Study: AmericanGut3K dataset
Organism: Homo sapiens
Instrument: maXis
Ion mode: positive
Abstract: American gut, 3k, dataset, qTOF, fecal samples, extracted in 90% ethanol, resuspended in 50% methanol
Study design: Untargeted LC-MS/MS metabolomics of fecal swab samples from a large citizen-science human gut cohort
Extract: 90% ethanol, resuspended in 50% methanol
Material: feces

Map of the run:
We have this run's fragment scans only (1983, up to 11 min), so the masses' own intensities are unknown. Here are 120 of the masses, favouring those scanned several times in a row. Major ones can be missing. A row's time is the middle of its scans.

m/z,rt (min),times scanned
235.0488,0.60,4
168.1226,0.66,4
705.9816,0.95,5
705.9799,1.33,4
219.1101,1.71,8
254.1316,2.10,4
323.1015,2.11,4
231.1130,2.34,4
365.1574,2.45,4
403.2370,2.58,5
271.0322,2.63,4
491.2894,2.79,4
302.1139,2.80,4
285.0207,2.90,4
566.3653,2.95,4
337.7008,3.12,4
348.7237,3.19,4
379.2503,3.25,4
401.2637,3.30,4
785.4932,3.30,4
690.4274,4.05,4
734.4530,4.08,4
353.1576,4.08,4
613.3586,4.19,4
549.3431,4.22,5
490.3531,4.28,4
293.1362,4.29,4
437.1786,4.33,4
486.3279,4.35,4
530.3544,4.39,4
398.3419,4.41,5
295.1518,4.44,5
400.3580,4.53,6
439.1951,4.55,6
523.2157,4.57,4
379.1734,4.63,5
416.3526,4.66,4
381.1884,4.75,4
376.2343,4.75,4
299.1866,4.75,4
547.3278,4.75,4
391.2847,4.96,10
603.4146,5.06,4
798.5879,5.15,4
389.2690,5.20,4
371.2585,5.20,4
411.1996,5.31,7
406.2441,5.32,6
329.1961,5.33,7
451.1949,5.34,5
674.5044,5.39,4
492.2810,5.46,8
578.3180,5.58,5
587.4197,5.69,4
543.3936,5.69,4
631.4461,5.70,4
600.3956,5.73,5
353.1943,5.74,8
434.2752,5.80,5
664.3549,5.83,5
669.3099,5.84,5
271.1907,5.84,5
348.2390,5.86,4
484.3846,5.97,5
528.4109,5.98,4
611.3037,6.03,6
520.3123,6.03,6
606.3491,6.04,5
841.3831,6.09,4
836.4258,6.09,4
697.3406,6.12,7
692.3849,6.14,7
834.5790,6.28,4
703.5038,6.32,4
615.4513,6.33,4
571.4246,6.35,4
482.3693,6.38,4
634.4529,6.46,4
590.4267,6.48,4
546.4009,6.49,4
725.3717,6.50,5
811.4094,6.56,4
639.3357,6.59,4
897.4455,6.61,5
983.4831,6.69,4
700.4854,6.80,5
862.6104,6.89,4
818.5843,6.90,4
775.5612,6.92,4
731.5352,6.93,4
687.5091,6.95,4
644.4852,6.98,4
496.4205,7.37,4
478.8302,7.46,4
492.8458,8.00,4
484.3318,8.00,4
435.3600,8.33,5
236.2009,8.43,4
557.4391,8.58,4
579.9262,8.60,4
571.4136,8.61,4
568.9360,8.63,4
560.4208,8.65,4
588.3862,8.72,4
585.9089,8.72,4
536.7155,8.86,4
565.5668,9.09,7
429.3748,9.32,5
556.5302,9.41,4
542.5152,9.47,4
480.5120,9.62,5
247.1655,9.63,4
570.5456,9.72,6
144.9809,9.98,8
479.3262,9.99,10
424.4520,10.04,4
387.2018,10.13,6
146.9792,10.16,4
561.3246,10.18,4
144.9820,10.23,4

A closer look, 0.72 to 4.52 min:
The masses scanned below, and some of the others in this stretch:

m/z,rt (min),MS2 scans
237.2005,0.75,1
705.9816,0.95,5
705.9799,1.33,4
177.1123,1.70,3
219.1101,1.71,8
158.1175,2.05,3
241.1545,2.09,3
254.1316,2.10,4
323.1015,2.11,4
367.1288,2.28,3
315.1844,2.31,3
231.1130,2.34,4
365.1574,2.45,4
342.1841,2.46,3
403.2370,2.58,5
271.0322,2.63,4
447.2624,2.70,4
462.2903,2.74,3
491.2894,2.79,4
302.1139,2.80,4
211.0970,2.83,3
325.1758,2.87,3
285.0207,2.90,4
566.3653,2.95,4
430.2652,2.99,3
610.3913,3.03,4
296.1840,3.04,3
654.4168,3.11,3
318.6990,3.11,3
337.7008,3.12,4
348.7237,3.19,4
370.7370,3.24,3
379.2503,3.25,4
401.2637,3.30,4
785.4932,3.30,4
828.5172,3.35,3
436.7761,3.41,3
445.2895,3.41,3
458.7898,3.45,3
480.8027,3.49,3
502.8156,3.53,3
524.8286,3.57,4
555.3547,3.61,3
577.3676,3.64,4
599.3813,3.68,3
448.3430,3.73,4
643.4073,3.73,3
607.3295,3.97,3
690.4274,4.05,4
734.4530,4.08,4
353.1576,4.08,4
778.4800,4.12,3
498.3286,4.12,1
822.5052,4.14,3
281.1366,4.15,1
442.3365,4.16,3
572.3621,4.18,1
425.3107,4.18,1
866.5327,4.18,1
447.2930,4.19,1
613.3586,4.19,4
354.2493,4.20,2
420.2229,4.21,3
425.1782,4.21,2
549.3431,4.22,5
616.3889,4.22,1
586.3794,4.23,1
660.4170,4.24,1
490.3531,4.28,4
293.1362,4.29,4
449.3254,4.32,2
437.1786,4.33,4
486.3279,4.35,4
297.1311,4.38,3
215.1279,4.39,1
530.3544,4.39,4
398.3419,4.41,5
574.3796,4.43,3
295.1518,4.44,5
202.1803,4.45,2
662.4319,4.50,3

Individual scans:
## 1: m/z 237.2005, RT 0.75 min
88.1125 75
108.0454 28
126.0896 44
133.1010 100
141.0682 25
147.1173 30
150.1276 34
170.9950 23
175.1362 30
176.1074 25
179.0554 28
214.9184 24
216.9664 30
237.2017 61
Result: Small ions: 88.1125 C5H14N+. No formula scored well. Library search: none.

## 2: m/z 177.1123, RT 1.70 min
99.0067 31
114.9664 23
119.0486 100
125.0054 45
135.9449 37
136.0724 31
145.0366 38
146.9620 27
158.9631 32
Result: Tentative composition C8H17O4+. This ion alone may not settle the call. Some main peaks are unassigned, so the spectrum may be mixed.

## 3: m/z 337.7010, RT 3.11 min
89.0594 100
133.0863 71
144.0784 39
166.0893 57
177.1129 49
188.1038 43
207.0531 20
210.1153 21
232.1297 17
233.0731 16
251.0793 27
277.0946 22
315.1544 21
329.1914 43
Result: Small ions: 89.0594 C4H9O2+. No formula scored well. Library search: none.

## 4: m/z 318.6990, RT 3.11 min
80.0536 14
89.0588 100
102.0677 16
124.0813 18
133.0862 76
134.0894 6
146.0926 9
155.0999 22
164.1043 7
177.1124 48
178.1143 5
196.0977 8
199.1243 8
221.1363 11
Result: Small ions: 89.0588 C4H9O2+. No formula scored well. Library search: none.

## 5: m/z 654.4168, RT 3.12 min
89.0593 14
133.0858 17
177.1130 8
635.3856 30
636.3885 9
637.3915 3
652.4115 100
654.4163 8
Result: Tentatively HO-PEG14-OH, OCCOCCOCCOCCOCCOCCOCCOCCOCCOCCOCCOCCOCCOCCO (C28H58O15, [M+NH4]+). The selected precursor is its M+2 isotope peak. (p = 0.69)

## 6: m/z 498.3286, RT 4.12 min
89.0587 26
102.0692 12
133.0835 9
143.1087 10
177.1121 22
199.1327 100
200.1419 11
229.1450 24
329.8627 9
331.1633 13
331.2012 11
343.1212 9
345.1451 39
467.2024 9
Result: Tentative composition C23H48NO10+. This scan alone may not settle the call. (p = 0.74).
Peak formulas, by exact mass:
- 89.0587 C4H9O2+
- 177.1121 C8H17O4+
- 199.1327 C11H19O3+
- 200.1419 C14H18N+
- 229.1450 C15H19NO+•

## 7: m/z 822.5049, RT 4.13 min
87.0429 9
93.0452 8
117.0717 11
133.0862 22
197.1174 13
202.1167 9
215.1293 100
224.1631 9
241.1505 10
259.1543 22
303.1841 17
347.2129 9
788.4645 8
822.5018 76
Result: The ion is C37H76NO18+. This scan alone may not settle the call. (p = 0.92).
Peak formulas, by exact mass:
- 87.0429 C4H7O2+
- 197.1174 C11H17O3+
- 215.1293 C14H17NO+•
- 224.1631 C13H22NO2+
- 259.1543 C13H23O5+
- 303.1841 C18H25NO3+•
- 788.4645 C36H70NO17+
- 822.5018 C37H76NO18+ precursor

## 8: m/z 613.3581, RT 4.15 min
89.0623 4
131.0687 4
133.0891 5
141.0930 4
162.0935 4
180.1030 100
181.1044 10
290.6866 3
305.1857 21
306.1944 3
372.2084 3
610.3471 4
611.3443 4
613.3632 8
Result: Tentative composition C33H49N4O7+. This scan alone may not settle the call.

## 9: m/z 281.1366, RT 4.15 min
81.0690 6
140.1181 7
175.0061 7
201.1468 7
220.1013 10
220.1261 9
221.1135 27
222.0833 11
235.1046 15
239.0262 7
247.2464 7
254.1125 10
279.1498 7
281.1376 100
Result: Losses from the precursor: C2H8NO4P to 140.1181. Small ions: 81.0690 C6H9+. No formula scored well. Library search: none.

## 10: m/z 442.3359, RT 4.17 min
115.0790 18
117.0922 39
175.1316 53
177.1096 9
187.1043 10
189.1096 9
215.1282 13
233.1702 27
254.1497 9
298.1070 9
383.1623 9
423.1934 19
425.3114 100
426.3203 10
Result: [M+NH4]+ of C21H44O8, probably PPG (7), CC(O)COC(C)COC(C)COC(C)COC(C)COC(C)COC(C)CO. (p = 0.79).
Peak formulas, by exact mass:
- 175.1316 C9H19O3+
- 215.1282 C11H19O4+
- 425.3114 C21H45O8+ loss of NH3
Ranked candidates for C21H44O8 [M+NH4]+:
- PPG (7), CC(O)COC(C)COC(C)COC(C)COC(C)COC(C)COC(C)CO (0.79)
- other (0.21)

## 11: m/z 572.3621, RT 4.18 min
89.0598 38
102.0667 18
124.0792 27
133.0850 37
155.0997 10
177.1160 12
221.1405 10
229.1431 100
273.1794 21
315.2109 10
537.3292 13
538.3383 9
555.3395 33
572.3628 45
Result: Tentative composition C26H54NO12+. This scan alone may not settle the call. (p = 0.79).
Peak formulas, by exact mass:
- 89.0598 C4H9O2+
- 229.1431 C12H21O4+
- 537.3292 C26H49O11+ loss of H2O + NH3
- 555.3395 C26H51O12+ loss of NH3
- 572.3628 C26H54NO12+ precursor

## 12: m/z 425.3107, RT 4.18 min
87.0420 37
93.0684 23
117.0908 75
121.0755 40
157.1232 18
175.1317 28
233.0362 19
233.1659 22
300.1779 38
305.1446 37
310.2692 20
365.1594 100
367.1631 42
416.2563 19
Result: Comes out with scan 10, and the two masses fit one molecule, C21H44O8, as [M+NH4]+ there and [M+H]+ here. So this ion is probably C21H45O8+.

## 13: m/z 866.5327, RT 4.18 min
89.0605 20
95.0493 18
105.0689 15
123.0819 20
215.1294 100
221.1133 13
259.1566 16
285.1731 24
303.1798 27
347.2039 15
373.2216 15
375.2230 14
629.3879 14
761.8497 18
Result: The ion is C39H80NO19+. This scan alone may not settle the call. (p = 0.93).
Peak formulas, by exact mass:
- 89.0605 C4H9O2+
- 95.0493 C6H7O+
- 105.0689 C8H9+
- 215.1294 C14H17NO+•
- 259.1566 C16H21NO2+•
- 285.1731 C18H23NO2+•
- 303.1798 C15H27O6+
- 347.2039 C17H31O7+
- 373.2216 C19H33O7+

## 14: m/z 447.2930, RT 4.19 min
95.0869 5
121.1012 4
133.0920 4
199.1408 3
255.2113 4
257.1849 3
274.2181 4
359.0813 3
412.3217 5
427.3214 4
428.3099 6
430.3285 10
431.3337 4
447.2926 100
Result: Appears at about the same time as scan 10, and together they fit one molecule, C21H44O8, as [M+NH4]+ there and [M+Na]+ here. That would make the ion C21H44NaO8+.

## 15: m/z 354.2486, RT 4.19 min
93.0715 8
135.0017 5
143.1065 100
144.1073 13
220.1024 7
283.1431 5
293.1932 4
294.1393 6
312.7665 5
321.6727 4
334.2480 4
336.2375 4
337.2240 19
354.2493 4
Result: Ion C16H36NO7+, likely [M+NH4]+ of C16H32O7; structure open. This scan alone may not settle the call. (p = 0.90).
Peak formulas, by exact mass:
- 143.1065 C8H15O2+
- 336.2375 C16H34NO6+ loss of H2O
- 354.2493 C16H36NO7+ precursor
Ranked candidates for C16H32O7 [M+NH4]+:
- CCCCCC(=O)OCCOCCOCCOCCOCCO (0.10)
- other (0.90)

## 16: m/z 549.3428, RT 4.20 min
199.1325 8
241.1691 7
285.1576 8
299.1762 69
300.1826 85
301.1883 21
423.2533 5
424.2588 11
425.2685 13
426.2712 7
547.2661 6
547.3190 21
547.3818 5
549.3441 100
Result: Ion C32H45N4O4+, likely [M+H]+ of C32H44N4O4; structure open. (p = 0.84). Likely class: Tetrapyrroles and derivatives. This scan alone may not settle the call.
Peak formulas, by exact mass:
- 199.1325 C11H19O3+
- 241.1691 C16H21N2+
- 285.1576 C17H21N2O2+
- 299.1762 C18H23N2O2+
- 300.1826 C18H24N2O2+•
- 423.2533 C27H35O4+
- 424.2588 C25H34N3O3+
- 425.2685 C27H37O4+
- 549.3441 C32H45N4O4+ precursor

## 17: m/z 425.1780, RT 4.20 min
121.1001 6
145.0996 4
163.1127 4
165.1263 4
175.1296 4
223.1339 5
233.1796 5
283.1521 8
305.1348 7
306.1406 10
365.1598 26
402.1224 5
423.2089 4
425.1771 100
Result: Tentative composition C19H30NaO9+.

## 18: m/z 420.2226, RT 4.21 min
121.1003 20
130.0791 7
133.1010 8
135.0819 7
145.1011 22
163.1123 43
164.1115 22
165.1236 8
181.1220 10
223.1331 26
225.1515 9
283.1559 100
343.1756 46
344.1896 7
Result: Tentative composition C19H34NO9+. This scan alone may not settle the call. (p = 0.80).
Peak formulas, by exact mass:
- 121.1003 C9H13+
- 145.1011 C11H13+
- 163.1123 C11H15O+
- 181.1220 C11H17O2+
- 223.1331 C13H19O3+
- 283.1559 C18H21NO2+•
- 343.1756 C17H27O7+ loss of C2H7NO2
- 344.1896 C13H30NO9+ loss of C6H4

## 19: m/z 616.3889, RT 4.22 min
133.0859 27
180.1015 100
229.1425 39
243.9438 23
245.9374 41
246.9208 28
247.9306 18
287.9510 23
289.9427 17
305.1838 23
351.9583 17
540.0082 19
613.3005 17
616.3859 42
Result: Tentative composition C28H58NO13+. This scan alone may not settle the call.

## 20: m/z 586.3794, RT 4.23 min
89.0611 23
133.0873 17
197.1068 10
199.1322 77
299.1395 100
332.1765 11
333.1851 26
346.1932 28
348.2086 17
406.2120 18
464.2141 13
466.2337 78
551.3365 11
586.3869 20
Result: Tentative composition C27H56NO12+. This scan alone may not settle the call.

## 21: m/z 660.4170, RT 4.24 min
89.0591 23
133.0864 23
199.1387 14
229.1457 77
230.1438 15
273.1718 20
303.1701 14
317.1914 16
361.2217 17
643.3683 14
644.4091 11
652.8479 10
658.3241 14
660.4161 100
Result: Tentative composition C30H62NO14+. This scan alone may not settle the call.

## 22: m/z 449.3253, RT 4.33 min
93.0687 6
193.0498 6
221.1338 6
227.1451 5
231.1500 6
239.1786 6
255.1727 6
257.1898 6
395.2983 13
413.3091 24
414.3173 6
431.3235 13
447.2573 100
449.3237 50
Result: Tentative composition C27H45O5+. This scan alone may not settle the call.

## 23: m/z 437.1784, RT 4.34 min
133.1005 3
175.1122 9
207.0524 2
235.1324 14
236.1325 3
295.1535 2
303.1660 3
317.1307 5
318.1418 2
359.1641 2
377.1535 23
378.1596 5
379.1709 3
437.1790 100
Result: The ion is C20H30NaO9+. This scan alone may not settle the call.

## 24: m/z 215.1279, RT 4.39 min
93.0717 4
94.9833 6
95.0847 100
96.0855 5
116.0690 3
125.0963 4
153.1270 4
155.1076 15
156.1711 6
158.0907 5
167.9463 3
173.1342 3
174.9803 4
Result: Ion C11H19O4+, likely [M+H]+ of C11H18O4; structure open. This scan alone may not settle the call. (p = 0.91).
Peak formulas, by exact mass:
- 95.0847 C7H11+
- 125.0963 C8H13O+ loss of C3H6O3

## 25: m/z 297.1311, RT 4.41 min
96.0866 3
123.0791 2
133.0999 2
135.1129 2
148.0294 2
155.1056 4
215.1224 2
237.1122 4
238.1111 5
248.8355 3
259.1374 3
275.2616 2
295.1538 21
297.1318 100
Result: The ion is C13H22NaO6+. This scan alone may not settle the call.

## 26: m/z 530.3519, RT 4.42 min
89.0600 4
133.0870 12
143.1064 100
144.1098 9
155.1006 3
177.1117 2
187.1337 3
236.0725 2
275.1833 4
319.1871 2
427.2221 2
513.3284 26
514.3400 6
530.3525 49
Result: Ion C24H52NO11+, likely [M+NH4]+ of C24H48O11; structure open. (p = 0.86). Likely class: Fatty Acyls. This scan alone may not settle the call.
Peak formulas, by exact mass:
- 89.0600 C4H9O2+
- 143.1064 C8H15O2+
- 275.1833 C14H27O5+
- 513.3284 C24H49O11+ loss of NH3
- 530.3525 C24H52NO11+ precursor
Ranked candidates for C24H48O11 [M+NH4]+:
- CCCCCC(=O)OCCOCCOCCOCCOCCOCCOCCOCCOCCO (0.35)
- CCC(C)CC(=O)OCCOCCOCCOCCOCCOCCOCCOCCOCCO (in silico) (0.05)
- other (0.60)

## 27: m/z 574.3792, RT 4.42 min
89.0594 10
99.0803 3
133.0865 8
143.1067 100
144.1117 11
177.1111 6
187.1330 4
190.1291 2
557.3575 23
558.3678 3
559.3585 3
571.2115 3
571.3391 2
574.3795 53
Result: Tentatively CCCCCC(=O)OCCOCCOCCOCCOCCOCCOCCOCCOCCOCCO (C26H52O12, [M+NH4]+). (p = 0.68). Likely class: Fatty Acyls.
Peak formulas, by exact mass:
- 89.0594 C4H9O2+
- 143.1067 C8H15O2+
- 177.1111 C8H17O4+
- 187.1330 C10H19O3+
- 574.3795 C26H56NO12+ precursor
Ranked candidates for C26H52O12 [M+NH4]+:
- CCCCCC(=O)OCCOCCOCCOCCOCCOCCOCCOCCOCCOCCO (0.68)
- CCC(C)(C)C(=O)OCCOCCOCCOCCOCCOCCOCCOCCOCCOCCO (0.04)
- other (0.28)

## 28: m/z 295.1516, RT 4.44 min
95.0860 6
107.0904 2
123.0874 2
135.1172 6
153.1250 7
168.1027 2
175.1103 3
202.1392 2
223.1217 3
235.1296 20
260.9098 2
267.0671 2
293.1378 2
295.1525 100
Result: Ion C14H24NaO5+, likely [M+Na]+ of C14H24O5; structure open. (p = 0.82).
Peak formulas, by exact mass:
- 95.0860 C7H11+
- 135.1172 C10H15+
- 153.1250 C8H18NaO+
- 175.1103 C12H15O+
- 235.1296 C12H20NaO3+ loss of C2H4O2
- 295.1525 C14H24NaO5+ precursor
Ranked candidates for C14H24O5 [M+Na]+:
- CC(=O)OC1CC(C(C)(C)O)C(OC(C)=O)CC1C (0.29)
- CC(=O)OCC(C)(OC(C)=O)C1CCC(CO)CC1 (in silico) (0.04)
- other (0.67)

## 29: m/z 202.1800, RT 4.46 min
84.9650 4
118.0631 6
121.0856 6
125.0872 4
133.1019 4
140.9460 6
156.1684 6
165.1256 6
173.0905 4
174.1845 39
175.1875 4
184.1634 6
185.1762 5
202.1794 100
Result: Tentative composition C11H24NO2+.

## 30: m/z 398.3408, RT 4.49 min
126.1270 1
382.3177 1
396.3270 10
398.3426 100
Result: The ion is C27H44NO+. This scan alone may not settle the call.

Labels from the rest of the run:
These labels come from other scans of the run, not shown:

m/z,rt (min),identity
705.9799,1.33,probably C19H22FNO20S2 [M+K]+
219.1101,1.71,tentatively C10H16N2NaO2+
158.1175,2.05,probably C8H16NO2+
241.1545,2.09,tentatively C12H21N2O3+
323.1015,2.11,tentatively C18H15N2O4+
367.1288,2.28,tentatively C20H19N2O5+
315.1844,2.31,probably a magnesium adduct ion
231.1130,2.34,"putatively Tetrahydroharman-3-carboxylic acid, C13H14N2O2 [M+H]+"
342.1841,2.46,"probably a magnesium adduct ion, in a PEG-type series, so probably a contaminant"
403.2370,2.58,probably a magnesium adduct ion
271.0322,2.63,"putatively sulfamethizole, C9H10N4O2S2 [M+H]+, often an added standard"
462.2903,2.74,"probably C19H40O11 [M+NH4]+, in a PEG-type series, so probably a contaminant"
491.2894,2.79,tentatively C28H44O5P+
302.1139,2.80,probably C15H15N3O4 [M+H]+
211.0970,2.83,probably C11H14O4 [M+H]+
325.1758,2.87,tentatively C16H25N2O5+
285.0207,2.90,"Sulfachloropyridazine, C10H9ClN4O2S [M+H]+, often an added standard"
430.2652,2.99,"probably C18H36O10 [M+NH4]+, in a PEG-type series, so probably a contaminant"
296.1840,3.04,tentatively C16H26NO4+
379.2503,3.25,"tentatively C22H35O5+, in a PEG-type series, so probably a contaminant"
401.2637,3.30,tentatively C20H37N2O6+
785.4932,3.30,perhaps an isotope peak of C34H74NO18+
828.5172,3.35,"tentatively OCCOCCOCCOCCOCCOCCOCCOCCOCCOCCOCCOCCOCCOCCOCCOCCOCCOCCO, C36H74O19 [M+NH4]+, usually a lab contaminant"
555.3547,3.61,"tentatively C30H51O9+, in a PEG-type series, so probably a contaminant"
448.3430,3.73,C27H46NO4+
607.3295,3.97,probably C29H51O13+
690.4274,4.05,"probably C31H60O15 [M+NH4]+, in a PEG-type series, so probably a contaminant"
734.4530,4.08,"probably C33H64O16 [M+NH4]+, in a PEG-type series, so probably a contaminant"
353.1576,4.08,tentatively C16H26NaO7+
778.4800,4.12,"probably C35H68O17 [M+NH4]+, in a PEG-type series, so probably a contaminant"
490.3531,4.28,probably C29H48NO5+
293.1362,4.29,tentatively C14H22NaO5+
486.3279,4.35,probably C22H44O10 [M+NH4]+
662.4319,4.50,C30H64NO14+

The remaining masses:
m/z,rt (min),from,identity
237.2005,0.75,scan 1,unassigned
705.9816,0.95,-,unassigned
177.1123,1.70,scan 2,tentatively C8H17O4+ (the spectrum may be mixed)
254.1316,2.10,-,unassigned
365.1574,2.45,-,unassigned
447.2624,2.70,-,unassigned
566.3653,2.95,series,"probably an ethoxylated polymer, one of a series 44.026 Da apart in neutral mass"
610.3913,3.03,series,"probably an ethoxylated polymer, one of a series 44.026 Da apart in neutral mass"
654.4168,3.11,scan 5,"perhaps an isotope peak of C28H62NO15+, in a PEG-type series, so probably a contaminant"
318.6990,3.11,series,"probably an ethoxylated polymer, one of a series 44.026 Da apart in neutral mass"
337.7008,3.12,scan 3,unassigned
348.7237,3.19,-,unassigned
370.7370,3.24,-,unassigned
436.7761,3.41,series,"probably an ethoxylated polymer, one of a series 44.026 Da apart in neutral mass"
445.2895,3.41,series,"probably an ethoxylated polymer, one of a series 44.026 Da apart in neutral mass"
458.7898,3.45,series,"probably an ethoxylated polymer, one of a series 44.026 Da apart in neutral mass"
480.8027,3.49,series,"probably an ethoxylated polymer, one of a series 44.026 Da apart in neutral mass"
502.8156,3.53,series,"probably an ethoxylated polymer, one of a series 44.026 Da apart in neutral mass"
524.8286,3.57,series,"probably an ethoxylated polymer, one of a series 44.026 Da apart in neutral mass"
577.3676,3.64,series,"probably an ethoxylated polymer, one of a series 44.026 Da apart in neutral mass"
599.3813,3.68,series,"probably an ethoxylated polymer, one of a series 44.026 Da apart in neutral mass"
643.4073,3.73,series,"probably an ethoxylated polymer, one of a series 44.026 Da apart in neutral mass"
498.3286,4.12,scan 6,tentatively C23H48NO10+
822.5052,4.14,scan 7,"probably C37H76NO18+, in a PEG-type series, so probably a contaminant"
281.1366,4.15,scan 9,unassigned
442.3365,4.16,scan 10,"likely PPG (7), C21H44O8 [M+NH4]+, usually a lab contaminant"
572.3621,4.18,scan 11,tentatively C26H54NO12+
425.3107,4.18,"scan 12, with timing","probably [M+H]+ of the molecule that gives 442.3365 (likely PPG (7)), usually a lab contaminant"
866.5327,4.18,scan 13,"probably C39H80NO19+, in a PEG-type series, so probably a contaminant"
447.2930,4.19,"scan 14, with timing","probably [M+Na]+ of the molecule that gives 442.3365 (likely PPG (7)), usually a lab contaminant"
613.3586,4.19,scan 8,tentatively C33H49N4O7+
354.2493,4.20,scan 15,probably C16H32O7 [M+NH4]+
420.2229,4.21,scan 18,tentatively C19H34NO9+
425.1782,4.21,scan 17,tentatively C19H30NaO9+
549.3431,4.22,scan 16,probably C32H44N4O4 [M+H]+
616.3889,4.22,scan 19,tentatively C28H58NO13+
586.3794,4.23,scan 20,tentatively C27H56NO12+
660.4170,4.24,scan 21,tentatively C30H62NO14+
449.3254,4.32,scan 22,tentatively C27H45O5+
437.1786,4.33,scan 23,probably C20H30NaO9+
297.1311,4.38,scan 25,probably C13H22NaO6+
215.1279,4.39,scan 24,probably C11H18O4 [M+H]+
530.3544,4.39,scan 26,probably C24H48O11 [M+NH4]+
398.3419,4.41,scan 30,probably C27H44NO+
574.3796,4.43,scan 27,"tentatively CCCCCC(=O)OCCOCCOCCOCCOCCOCCOCCOCCOCCOCCO, C26H52O12 [M+NH4]+, usually a lab contaminant"
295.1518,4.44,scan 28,probably C14H24O5 [M+Na]+
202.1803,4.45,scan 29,tentatively C11H24NO2+

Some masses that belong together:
- At 4.16 min, 3 masses probably come from one molecule, likely PPG (7) (C21H44O8), usually a lab contaminant: 442.3365 [M+NH4]+, 425.3107 [M+H]+ and 447.2930 [M+Na]+.